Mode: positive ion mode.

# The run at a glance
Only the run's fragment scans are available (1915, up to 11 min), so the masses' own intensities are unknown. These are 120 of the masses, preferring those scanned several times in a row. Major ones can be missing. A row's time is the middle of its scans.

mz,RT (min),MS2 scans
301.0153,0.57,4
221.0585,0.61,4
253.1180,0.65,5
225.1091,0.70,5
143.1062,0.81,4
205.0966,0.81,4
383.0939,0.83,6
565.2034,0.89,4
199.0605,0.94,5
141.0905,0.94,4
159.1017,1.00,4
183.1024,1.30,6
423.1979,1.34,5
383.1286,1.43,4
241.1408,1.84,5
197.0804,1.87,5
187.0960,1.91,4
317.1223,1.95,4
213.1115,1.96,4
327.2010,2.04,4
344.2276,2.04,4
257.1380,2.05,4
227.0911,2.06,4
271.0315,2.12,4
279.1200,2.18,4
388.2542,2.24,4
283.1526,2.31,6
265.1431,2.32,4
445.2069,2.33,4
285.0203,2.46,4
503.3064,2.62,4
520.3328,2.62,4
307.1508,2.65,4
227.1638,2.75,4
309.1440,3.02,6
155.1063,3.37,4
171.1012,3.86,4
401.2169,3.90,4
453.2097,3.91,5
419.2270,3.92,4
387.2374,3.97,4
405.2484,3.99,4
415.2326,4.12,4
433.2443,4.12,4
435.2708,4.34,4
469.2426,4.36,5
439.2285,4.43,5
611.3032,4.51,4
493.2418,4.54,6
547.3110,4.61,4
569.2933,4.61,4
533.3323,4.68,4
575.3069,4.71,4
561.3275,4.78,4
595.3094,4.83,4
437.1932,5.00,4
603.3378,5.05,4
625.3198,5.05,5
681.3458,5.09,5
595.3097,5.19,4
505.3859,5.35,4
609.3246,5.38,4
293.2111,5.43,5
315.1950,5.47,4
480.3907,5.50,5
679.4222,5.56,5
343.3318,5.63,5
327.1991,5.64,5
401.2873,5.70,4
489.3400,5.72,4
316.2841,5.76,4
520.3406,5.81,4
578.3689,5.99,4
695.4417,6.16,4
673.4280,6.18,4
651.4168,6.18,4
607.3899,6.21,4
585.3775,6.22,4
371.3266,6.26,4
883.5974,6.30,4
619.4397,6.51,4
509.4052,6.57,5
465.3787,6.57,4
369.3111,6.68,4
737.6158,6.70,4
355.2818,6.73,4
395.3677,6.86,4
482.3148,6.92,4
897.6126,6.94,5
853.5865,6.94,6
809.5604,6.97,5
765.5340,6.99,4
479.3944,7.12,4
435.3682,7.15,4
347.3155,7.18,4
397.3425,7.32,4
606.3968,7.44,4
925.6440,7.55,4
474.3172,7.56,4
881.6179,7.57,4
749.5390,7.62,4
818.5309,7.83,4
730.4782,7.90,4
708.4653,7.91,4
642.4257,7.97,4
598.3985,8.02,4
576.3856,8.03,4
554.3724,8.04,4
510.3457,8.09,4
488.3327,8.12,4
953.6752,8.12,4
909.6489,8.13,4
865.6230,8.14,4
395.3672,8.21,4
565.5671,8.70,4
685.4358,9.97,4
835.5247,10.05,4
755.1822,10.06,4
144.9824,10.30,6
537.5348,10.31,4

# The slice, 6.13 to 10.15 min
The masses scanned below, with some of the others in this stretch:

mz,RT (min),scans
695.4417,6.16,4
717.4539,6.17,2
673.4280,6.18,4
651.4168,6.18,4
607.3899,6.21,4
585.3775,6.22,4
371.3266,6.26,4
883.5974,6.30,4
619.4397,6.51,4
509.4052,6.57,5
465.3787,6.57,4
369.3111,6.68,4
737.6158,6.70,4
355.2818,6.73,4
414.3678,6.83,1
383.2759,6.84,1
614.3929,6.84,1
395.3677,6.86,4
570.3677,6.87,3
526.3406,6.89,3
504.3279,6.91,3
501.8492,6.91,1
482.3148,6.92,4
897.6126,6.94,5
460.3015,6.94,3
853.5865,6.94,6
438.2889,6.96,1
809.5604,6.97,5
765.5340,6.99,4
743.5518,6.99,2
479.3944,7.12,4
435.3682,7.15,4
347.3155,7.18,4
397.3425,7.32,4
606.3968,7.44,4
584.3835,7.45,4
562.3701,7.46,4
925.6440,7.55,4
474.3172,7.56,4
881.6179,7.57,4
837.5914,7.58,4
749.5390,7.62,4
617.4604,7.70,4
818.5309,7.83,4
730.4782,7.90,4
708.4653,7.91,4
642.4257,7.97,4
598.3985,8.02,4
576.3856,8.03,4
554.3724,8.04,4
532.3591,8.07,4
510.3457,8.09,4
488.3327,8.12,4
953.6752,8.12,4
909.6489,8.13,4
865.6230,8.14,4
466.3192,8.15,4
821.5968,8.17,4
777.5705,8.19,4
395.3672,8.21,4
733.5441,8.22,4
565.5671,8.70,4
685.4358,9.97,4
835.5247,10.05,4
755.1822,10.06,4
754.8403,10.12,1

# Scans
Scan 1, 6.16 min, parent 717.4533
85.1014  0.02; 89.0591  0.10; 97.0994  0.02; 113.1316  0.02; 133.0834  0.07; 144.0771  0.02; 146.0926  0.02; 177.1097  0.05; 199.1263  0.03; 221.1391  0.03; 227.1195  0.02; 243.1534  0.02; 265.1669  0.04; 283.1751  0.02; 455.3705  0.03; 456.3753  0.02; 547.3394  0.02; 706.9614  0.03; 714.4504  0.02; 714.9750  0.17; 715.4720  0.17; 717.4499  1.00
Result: Fragments with one fitting formula: 113.1316 C8H17+, 89.0591 C4H9O2+, 85.1014 C6H13+. Often a marker: 89.0591 (polyethylene glycol unit); isomers are possible. No confident formula. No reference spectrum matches.

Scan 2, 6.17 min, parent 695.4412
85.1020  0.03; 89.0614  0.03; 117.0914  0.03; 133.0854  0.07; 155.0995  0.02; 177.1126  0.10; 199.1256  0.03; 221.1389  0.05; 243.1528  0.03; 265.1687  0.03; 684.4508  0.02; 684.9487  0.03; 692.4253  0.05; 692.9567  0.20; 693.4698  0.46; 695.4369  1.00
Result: Fragments with one fitting formula: 133.0854 C6H13O3+, 117.0914 C6H13O2+. Often a marker: 133.0854 (polyethylene glycol unit); isomers are possible. No confident formula. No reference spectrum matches.

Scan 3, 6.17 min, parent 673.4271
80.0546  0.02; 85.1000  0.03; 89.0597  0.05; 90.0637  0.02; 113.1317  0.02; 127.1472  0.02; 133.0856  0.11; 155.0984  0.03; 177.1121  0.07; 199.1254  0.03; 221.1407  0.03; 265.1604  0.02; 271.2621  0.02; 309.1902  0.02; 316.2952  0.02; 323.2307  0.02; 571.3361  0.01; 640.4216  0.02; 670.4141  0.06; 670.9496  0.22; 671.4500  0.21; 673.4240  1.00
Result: Fragments with one fitting formula: 133.0856 C6H13O3+, 127.1472 C9H19+, 113.1317 C8H17+, 89.0597 C4H9O2+. Often a marker: 133.0856 (polyethylene glycol unit), 89.0597 (polyethylene glycol unit); isomers are possible. No confident formula. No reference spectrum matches.

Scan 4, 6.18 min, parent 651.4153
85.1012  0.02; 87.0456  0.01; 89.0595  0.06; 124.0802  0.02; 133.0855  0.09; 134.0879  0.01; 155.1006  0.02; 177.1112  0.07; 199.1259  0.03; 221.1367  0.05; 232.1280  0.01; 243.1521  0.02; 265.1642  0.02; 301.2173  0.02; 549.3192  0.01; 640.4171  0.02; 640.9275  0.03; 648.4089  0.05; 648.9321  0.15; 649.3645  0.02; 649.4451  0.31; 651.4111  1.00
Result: Fragments with one fitting formula: 133.0855 C6H13O3+, 89.0595 C4H9O2+, 85.1012 C6H13+. Often a marker: 133.0855 (polyethylene glycol unit), 89.0595 (polyethylene glycol unit); isomers are possible. No confident formula. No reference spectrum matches.

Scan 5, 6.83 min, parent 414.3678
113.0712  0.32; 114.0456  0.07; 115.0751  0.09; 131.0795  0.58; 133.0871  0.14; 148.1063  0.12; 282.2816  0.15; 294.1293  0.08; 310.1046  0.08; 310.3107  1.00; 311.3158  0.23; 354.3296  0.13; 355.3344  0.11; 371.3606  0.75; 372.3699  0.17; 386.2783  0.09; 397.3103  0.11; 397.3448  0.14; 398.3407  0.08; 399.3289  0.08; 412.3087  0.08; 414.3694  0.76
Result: Composition C23H48N3O3+; not identified further. A better scan would help confirm this.
Chance of each structure for C23H47N3O3 [M+H]+:
N-[2-[carbamoyl(2-hydroxyethyl)amino]ethyl]octadecanamide, CCCCCCCCCCCCCCCCCC(=O)NCCN(CCO)C(N)=O 0.11
none of these 0.89
Annotated peaks:
m/z 414.3694 C23H48N3O3+ (precursor)
m/z 371.3606 C22H47N2O2+ loss of HNCO
m/z 310.3107 C20H40NO+
m/z 113.0712 C5H9N2O+

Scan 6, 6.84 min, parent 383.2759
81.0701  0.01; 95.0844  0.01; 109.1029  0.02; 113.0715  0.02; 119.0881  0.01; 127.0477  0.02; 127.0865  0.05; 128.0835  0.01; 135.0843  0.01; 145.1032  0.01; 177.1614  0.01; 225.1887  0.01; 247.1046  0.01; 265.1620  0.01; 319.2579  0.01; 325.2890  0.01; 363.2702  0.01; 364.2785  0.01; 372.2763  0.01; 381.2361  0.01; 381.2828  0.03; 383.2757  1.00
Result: Losses from the precursor: HF to 363.2702. Fragments with one fitting formula: 127.0865 C6H11N2O+, 81.0701 C6H9+. No confident formula. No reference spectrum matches.

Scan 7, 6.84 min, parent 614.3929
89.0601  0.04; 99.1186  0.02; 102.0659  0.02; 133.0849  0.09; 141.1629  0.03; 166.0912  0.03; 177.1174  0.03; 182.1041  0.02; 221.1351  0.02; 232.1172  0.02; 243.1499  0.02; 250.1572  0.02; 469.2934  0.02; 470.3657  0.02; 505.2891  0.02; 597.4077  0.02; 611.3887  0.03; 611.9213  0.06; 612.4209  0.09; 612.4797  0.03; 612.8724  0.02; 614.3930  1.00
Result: Fragments with one fitting formula: 141.1629 C10H21+, 102.0659 C3H8N3O+, 89.0601 C4H9O2+. Often a marker: 89.0601 (polyethylene glycol unit); isomers are possible. No confident formula. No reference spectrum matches.

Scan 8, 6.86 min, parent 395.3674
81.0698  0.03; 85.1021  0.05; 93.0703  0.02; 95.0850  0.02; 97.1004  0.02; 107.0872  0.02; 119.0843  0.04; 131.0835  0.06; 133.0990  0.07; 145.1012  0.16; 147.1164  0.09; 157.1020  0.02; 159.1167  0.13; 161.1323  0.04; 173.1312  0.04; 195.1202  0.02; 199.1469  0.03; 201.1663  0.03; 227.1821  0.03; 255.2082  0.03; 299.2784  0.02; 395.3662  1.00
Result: Composition C29H47+; not identified further. A better scan would help confirm this.
Annotated peaks:
m/z 395.3662 C29H47+ (precursor)
m/z 199.1469 C15H19+
m/z 173.1312 C13H17+
m/z 161.1323 C12H17+
m/z 159.1167 C12H15+
m/z 147.1164 C11H15+
m/z 145.1012 C11H13+
m/z 119.0843 C9H11+
m/z 97.1004 C7H13+
m/z 95.0850 C7H11+
m/z 93.0703 C7H9+
m/z 81.0698 C6H9+

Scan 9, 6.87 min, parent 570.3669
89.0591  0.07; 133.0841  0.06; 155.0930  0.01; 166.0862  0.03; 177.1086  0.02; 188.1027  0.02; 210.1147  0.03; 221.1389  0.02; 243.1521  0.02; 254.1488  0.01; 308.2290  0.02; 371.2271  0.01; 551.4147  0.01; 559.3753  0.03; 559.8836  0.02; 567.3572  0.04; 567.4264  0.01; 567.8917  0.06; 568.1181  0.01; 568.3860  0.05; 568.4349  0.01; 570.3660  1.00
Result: Fragments with one fitting formula: 89.0591 C4H9O2+. Often a marker: 89.0591 (polyethylene glycol unit); isomers are possible. No confident formula. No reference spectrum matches.

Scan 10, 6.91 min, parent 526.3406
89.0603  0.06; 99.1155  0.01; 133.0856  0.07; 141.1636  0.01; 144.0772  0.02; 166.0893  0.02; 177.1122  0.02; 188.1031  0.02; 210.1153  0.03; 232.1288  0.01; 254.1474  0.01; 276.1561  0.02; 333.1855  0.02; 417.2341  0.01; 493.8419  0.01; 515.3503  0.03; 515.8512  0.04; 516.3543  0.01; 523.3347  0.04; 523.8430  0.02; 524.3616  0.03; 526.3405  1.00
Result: Fragments with one fitting formula: 141.1636 C10H21+, 133.0856 C6H13O3+. Often a marker: 133.0856 (polyethylene glycol unit); isomers are possible. No confident formula. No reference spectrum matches.

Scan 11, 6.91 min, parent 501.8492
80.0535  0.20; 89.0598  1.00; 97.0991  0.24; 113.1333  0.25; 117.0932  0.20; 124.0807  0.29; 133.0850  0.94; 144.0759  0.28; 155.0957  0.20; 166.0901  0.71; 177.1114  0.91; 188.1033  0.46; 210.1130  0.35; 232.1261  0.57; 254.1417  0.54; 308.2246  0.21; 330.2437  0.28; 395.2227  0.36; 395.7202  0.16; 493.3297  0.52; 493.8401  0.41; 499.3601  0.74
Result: Fragments with one fitting formula: 144.0759 C5H10N3O2+, 89.0598 C4H9O2+. Often a marker: 89.0598 (polyethylene glycol unit); isomers are possible. No confident formula. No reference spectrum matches.

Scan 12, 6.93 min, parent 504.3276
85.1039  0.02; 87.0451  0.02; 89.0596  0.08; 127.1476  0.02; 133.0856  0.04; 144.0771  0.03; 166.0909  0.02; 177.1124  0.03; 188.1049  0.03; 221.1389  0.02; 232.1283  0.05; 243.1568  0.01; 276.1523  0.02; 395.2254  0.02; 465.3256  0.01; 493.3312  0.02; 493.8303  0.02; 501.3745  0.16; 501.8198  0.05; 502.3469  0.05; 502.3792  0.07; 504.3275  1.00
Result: Fragments with one fitting formula: 133.0856 C6H13O3+, 127.1476 C9H19+, 89.0596 C4H9O2+. Often a marker: 133.0856 (polyethylene glycol unit), 89.0596 (polyethylene glycol unit); isomers are possible. No confident formula. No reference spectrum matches.

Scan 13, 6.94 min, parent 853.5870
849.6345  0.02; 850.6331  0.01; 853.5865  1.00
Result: Best ion formula, uncertain: C42H86NaO15+. This ion alone may not settle the call.

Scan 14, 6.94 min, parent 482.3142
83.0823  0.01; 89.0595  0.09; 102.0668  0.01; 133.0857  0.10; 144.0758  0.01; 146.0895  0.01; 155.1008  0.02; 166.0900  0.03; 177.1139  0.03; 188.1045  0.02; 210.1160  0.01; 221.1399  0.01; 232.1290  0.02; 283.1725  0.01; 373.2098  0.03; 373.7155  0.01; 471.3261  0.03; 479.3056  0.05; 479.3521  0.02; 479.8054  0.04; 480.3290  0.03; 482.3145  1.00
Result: Fragments with one fitting formula: 144.0758 C5H10N3O2+, 133.0857 C6H13O3+, 89.0595 C4H9O2+. Often a marker: 133.0857 (polyethylene glycol unit), 89.0595 (polyethylene glycol unit); isomers are possible. No confident formula. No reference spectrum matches.

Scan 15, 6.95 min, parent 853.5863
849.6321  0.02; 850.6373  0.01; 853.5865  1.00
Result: Best ion formula, uncertain: C42H86NaO15+. This ion alone may not settle the call.

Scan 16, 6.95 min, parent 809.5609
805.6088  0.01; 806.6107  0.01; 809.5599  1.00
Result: Best ion formula, uncertain: C40H82NaO14+. This ion alone may not settle the call.

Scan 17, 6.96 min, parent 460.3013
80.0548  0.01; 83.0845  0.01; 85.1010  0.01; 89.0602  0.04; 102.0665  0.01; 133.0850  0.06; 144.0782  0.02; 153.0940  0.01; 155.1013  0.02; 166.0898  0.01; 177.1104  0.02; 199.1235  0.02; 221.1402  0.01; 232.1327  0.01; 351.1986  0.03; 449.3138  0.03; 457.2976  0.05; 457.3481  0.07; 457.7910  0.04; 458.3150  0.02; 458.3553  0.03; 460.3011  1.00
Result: Fragments with one fitting formula: 89.0602 C4H9O2+, 85.1010 C6H13+. Often a marker: 89.0602 (polyethylene glycol unit); isomers are possible. No confident formula. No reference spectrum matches.

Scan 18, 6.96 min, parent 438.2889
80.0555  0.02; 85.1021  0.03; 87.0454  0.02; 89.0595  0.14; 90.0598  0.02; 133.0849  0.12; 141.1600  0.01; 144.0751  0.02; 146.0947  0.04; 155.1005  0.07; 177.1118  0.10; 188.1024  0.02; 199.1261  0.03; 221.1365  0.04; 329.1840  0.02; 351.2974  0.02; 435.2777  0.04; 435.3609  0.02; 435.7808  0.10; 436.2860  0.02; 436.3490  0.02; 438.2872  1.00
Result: Fragments with one fitting formula: 89.0595 C4H9O2+. Often a marker: 89.0595 (polyethylene glycol unit); isomers are possible. No confident formula. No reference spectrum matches.

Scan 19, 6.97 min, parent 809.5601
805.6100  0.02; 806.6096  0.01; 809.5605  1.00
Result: Best ion formula, uncertain: C40H82NaO14+. This ion alone may not settle the call.

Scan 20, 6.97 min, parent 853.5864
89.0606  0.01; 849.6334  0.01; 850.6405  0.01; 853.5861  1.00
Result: Best ion formula, uncertain: C42H86NaO15+. This ion alone may not settle the call.

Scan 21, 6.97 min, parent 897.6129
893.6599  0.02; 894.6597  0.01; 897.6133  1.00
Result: Best ion formula, uncertain: C44H90NaO16+. This ion alone may not settle the call.

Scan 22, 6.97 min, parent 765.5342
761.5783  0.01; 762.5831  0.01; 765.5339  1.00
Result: Best ion formula, uncertain: C38H78NaO13+. This ion alone may not settle the call.

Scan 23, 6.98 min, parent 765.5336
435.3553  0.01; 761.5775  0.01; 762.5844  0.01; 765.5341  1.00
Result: Best ion formula, uncertain: C38H78NaO13+. This ion alone may not settle the call.

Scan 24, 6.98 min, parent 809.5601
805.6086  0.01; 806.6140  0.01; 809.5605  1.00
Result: Best ion formula, uncertain: C40H82NaO14+. This ion alone may not settle the call.

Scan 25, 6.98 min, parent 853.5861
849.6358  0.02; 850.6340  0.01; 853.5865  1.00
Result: Best ion formula, uncertain: C42H86NaO15+. This ion alone may not settle the call.

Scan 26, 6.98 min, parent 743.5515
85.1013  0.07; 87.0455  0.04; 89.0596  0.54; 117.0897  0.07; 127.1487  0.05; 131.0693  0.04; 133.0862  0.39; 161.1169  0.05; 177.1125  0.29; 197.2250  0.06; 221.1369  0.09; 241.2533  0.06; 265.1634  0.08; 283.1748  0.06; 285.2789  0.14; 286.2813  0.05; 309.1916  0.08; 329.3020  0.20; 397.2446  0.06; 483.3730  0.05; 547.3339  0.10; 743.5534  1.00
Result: C38H79O13+; most likely C38H78O13 as [M+H]+. No structure assigned. Likely class: Organooxygen compounds.
Chance of each structure for C38H78O13 [M+H]+:
CCCCCCCCCCCCCCOCCOCCOCCOCCOCCOCCOCCOCCOCCOCCOCCOCCO 0.46
none of these 0.54
Annotated peaks:
m/z 743.5534 C38H79O13+ (precursor)
m/z 285.2789 C18H37O2+
m/z 283.1748 C12H27O7+
m/z 265.1634 C12H25O6+
m/z 221.1369 C10H21O5+
m/z 197.2250 C14H29+
m/z 161.1169 C8H17O3+
m/z 133.0862 C6H13O3+
m/z 131.0693 C6H11O3+
m/z 127.1487 C9H19+
m/z 89.0596 C4H9O2+
m/z 85.1013 C6H13+

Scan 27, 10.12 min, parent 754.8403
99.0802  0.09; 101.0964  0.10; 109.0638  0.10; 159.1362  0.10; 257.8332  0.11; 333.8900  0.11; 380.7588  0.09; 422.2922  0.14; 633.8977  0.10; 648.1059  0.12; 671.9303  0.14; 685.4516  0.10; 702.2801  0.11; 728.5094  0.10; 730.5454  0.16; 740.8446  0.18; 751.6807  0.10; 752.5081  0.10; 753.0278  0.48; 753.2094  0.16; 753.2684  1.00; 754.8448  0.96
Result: Fragments with one fitting formula: 101.0964 C6H13O+, 99.0802 C6H11O+. No confident formula. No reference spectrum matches.

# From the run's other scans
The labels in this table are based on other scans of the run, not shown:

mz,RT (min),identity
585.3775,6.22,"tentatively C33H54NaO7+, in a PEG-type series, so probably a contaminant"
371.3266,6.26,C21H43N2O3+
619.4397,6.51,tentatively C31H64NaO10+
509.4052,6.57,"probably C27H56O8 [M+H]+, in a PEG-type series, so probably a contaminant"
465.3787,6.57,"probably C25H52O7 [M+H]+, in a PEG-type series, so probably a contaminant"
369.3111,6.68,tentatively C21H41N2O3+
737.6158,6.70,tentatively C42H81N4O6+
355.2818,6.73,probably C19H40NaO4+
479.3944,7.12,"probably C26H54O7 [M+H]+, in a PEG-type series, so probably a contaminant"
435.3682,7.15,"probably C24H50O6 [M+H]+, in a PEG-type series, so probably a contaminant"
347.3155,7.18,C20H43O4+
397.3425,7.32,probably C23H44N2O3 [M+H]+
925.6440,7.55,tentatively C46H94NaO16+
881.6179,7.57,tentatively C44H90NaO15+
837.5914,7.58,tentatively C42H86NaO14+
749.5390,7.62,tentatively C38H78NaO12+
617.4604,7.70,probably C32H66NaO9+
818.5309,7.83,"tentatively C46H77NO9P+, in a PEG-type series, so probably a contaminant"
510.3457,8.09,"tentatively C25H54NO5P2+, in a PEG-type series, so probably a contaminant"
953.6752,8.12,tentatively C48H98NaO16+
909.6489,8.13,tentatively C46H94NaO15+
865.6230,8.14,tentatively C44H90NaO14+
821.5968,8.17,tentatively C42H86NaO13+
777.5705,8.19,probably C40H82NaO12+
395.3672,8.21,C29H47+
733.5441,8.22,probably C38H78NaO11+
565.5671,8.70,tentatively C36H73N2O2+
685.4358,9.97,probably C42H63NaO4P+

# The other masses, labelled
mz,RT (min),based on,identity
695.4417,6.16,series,"probably an ethoxylated polymer, one of a series 44.026 Da apart in neutral mass"
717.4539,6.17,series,"probably an ethoxylated polymer, one of a series 44.026 Da apart in neutral mass"
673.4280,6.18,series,"probably an ethoxylated polymer, one of a series 44.026 Da apart in neutral mass"
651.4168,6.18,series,"probably an ethoxylated polymer, one of a series 44.026 Da apart in neutral mass"
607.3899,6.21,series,"probably an ethoxylated polymer, one of a series 44.026 Da apart in neutral mass"
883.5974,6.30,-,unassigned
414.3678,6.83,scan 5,probably C23H48N3O3+
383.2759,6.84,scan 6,unassigned
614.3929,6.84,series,"probably an ethoxylated polymer, one of a series 44.026 Da apart in neutral mass"
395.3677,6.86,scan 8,probably C29H47+
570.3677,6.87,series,"probably an ethoxylated polymer, one of a series 44.026 Da apart in neutral mass"
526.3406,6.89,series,"probably an ethoxylated polymer, one of a series 44.026 Da apart in neutral mass"
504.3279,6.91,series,"probably an ethoxylated polymer, one of a series 44.026 Da apart in neutral mass"
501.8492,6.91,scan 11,unassigned
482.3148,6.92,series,"probably an ethoxylated polymer, one of a series 44.026 Da apart in neutral mass"
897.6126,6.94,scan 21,tentatively C44H90NaO16+
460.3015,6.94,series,"probably an ethoxylated polymer, one of a series 44.026 Da apart in neutral mass"
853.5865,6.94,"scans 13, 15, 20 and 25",tentatively C42H86NaO15+
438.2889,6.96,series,"probably an ethoxylated polymer, one of a series 44.026 Da apart in neutral mass"
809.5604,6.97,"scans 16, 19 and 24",tentatively C40H82NaO14+
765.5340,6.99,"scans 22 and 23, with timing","probably [M+Na]+ of the molecule that gives 743.5518 (C38H78O13), in a PEG-type series, so probably a contaminant"
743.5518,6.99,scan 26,"probably C38H78O13 [M+H]+, in a PEG-type series, so probably a contaminant"
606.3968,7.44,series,"probably an ethoxylated polymer, one of a series 44.026 Da apart in neutral mass"
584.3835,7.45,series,"probably an ethoxylated polymer, one of a series 44.026 Da apart in neutral mass"
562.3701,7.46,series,"probably an ethoxylated polymer, one of a series 44.026 Da apart in neutral mass"
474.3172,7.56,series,"probably an ethoxylated polymer, one of a series 44.026 Da apart in neutral mass"
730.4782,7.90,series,"probably an ethoxylated polymer, one of a series 44.026 Da apart in neutral mass"
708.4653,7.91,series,"probably an ethoxylated polymer, one of a series 44.026 Da apart in neutral mass"
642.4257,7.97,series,"probably an ethoxylated polymer, one of a series 44.026 Da apart in neutral mass"
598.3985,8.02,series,"probably an ethoxylated polymer, one of a series 44.026 Da apart in neutral mass"
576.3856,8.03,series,"probably an ethoxylated polymer, one of a series 44.026 Da apart in neutral mass"
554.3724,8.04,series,"probably an ethoxylated polymer, one of a series 44.026 Da apart in neutral mass"
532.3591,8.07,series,"probably an ethoxylated polymer, one of a series 44.026 Da apart in neutral mass"
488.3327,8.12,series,"probably an ethoxylated polymer, one of a series 44.026 Da apart in neutral mass"
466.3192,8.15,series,"probably an ethoxylated polymer, one of a series 44.026 Da apart in neutral mass"
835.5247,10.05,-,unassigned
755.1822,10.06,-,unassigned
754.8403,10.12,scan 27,unassigned

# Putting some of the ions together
- At 6.99 min, 2 masses probably come from one molecule, C38H78O13, in a PEG-type series, so probably a contaminant: 743.5518 [M+H]+ and 765.5340 [M+Na]+.